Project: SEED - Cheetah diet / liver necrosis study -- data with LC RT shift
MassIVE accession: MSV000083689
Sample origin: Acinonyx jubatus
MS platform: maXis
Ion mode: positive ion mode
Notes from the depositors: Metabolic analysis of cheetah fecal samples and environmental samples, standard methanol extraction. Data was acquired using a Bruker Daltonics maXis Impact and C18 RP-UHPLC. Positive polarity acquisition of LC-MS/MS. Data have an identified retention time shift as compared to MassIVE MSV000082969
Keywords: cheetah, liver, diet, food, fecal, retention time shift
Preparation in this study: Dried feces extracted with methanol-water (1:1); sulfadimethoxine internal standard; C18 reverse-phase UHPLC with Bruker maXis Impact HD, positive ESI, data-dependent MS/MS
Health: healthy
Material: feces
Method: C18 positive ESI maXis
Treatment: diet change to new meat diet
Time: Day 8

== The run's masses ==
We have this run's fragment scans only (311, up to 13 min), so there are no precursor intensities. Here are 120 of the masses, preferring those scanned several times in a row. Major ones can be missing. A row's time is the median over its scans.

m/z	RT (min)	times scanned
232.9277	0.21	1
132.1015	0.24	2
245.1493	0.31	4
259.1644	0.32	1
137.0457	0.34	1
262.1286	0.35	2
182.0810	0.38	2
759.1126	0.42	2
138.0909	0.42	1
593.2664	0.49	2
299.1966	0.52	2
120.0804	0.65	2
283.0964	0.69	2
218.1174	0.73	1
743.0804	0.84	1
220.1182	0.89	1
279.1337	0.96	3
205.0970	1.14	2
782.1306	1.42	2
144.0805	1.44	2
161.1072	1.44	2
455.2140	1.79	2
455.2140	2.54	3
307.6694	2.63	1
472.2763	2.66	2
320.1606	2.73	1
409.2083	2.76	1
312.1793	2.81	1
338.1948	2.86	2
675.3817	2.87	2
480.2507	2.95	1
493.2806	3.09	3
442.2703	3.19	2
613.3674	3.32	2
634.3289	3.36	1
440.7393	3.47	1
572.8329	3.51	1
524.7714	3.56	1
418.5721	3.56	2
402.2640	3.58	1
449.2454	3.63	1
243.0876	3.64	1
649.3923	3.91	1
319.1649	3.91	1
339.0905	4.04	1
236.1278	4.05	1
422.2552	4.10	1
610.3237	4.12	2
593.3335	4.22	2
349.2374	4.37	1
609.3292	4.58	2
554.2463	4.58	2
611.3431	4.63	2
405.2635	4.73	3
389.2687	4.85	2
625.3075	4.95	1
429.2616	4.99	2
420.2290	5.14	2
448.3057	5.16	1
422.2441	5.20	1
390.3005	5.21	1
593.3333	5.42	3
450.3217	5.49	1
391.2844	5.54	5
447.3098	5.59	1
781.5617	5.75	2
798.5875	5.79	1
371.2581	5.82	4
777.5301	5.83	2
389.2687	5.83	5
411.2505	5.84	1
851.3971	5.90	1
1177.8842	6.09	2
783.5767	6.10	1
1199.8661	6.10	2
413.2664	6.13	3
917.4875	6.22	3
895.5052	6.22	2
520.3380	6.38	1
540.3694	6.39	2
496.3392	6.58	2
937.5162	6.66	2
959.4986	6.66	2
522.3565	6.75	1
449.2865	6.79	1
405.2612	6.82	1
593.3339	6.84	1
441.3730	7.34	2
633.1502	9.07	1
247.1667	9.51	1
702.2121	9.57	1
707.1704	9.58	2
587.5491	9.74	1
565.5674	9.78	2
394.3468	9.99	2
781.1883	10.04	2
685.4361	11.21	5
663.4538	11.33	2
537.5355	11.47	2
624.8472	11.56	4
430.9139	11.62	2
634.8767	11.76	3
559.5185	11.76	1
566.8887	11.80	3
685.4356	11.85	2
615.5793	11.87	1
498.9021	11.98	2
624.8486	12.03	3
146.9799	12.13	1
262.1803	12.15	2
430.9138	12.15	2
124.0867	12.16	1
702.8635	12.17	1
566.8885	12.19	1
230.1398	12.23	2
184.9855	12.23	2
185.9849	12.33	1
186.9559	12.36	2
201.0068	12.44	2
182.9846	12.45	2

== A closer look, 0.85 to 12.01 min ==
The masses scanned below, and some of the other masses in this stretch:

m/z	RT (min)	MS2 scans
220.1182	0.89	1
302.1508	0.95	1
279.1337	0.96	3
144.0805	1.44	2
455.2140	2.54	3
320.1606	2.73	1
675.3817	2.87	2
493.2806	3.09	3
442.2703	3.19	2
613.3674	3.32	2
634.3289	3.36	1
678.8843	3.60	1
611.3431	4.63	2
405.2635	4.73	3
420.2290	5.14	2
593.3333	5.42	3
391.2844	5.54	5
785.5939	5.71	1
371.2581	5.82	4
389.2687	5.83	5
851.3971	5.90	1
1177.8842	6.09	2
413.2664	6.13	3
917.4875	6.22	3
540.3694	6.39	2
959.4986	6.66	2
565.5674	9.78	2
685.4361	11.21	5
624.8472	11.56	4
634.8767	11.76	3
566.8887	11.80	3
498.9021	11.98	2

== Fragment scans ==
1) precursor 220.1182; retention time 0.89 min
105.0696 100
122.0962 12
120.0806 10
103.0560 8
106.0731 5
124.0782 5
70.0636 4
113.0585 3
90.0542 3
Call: [M+H]+ of C9H17NO5, probably pantothenic acid, CC(C)(CO)C(O)C(=O)NCCC(=O)O. Confidence 0.78.
Peak formulas, by exact mass: 105.0696 C8H9+; 120.0806 C8H10N+; 122.0962 C8H12N+
Possible structures for C9H17NO5 [M+H]+ (probability): 78% pantothenic acid, CC(C)(CO)C(O)C(=O)NCCC(=O)O; 22% not listed

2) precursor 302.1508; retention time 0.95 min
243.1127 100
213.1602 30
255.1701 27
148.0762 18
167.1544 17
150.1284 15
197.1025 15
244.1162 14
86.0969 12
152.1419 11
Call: Small ions: 86.0969 C5H12N+. Formula: undetermined. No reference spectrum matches.

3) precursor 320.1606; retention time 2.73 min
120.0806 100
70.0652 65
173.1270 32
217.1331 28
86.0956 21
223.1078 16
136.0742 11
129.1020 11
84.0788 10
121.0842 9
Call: Likely Pro-Phe-Gly, O=C(O)CNC(=O)C(Cc1ccccc1)NC(=O)C1CCCN1 or a close isomer (C16H21N3O4, [M+H]+). Confidence 0.72.
Peak formulas, by exact mass: 70.0652 C4H8N+; 86.0956 C5H12N+; 120.0806 C8H10N+; 129.1020 C6H13N2O+ (C10H9NO3 lost); 217.1331 C13H17N2O+ (C3H5NO3 lost); 223.1078 C11H15N2O3+ (C5H7NO lost)

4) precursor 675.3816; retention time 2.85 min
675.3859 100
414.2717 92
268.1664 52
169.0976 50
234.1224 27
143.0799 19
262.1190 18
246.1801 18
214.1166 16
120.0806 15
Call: Small ions: 120.0806 C8H10N+. Often a marker: 120.0806 (phenylalanine immonium); isomers are possible. Formula: undetermined. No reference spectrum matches.

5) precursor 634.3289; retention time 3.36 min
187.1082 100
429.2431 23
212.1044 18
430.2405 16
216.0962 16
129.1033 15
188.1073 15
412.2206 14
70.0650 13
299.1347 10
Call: Small ions: 70.0650 C4H8N+. Formula: undetermined. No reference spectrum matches.

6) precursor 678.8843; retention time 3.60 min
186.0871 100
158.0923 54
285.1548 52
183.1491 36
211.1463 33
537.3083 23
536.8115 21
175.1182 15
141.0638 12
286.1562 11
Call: Small ions: 158.0923 C6H12N3O2+. Formula: undetermined. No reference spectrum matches.

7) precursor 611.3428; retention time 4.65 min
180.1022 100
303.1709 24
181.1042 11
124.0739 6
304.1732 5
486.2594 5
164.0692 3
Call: Likely formula C33H46N4O7 ([M+H]+, ion C33H47N4O7+). Confidence 0.85.
Peak formulas, by exact mass: 180.1022 C10H14NO2+; 303.1709 C17H23N2O3+; 486.2594 C26H36N3O6+ (C7H11NO lost)

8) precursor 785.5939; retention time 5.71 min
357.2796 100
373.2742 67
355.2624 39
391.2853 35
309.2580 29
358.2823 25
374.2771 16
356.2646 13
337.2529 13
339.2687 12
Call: Ion formula probably C48H81O8+. Confidence 0.58.
Peak formulas, by exact mass: 309.2580 C23H33+; 337.2529 C24H33O+; 339.2687 C24H35O+; 355.2624 C24H35O2+; 357.2796 C24H37O2+; 373.2742 C24H37O3+; 391.2853 C24H39O4+

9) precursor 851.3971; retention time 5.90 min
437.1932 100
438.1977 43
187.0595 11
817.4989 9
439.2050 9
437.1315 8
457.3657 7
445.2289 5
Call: Ion formula probably C48H60NaO12+. This scan alone may not settle the call. Confidence 0.87.
Peak formulas, by exact mass: 187.0595 C8H11O5+; 439.2050 C33H27O+; 445.2289 C18H37O12+

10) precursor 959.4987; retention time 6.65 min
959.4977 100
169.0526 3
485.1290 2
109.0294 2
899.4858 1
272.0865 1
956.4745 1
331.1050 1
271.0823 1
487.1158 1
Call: Composition C49H76NaO17+; not identified further. This ion alone may not settle the call.

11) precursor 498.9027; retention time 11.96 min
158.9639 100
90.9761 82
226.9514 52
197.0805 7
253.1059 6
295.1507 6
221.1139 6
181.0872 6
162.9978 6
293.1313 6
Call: Likely salt cluster ion. Confidence 0.96.

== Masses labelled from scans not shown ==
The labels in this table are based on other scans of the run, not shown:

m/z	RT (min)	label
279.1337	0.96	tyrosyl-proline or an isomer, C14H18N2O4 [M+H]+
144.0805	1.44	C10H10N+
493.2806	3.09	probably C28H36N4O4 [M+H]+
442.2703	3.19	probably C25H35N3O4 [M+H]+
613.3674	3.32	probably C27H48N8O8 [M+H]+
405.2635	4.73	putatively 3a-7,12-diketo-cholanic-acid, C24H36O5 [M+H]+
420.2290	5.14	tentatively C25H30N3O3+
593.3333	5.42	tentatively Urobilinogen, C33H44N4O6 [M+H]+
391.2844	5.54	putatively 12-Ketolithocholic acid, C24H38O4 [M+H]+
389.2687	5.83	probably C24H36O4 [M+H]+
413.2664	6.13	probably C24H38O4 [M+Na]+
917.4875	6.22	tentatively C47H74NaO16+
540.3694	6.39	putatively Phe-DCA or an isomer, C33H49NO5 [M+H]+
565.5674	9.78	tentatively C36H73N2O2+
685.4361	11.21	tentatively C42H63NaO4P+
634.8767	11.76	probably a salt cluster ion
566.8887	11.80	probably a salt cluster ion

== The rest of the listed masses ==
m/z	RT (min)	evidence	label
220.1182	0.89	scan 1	likely pantothenic acid, C9H17NO5 [M+H]+
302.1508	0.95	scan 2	unknown
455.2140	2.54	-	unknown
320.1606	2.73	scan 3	likely Pro-Phe-Gly or an isomer, C16H21N3O4 [M+H]+
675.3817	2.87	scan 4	unknown
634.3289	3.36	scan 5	unknown
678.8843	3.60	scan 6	unknown
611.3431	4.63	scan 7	probably C33H46N4O7 [M+H]+
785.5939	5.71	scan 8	tentatively C48H81O8+
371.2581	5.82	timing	probably [M+H-H2O]+ of the molecule that gives 389.2687 (C24H36O4)
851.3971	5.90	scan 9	tentatively C48H60NaO12+
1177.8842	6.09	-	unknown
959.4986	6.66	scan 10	probably C49H76NaO17+
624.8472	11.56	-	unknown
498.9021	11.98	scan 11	probably a salt cluster ion

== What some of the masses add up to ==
- At 5.83 min, 2 masses probably come from one molecule, C24H36O4: 389.2687 [M+H]+ and 371.2581 [M+H-H2O]+.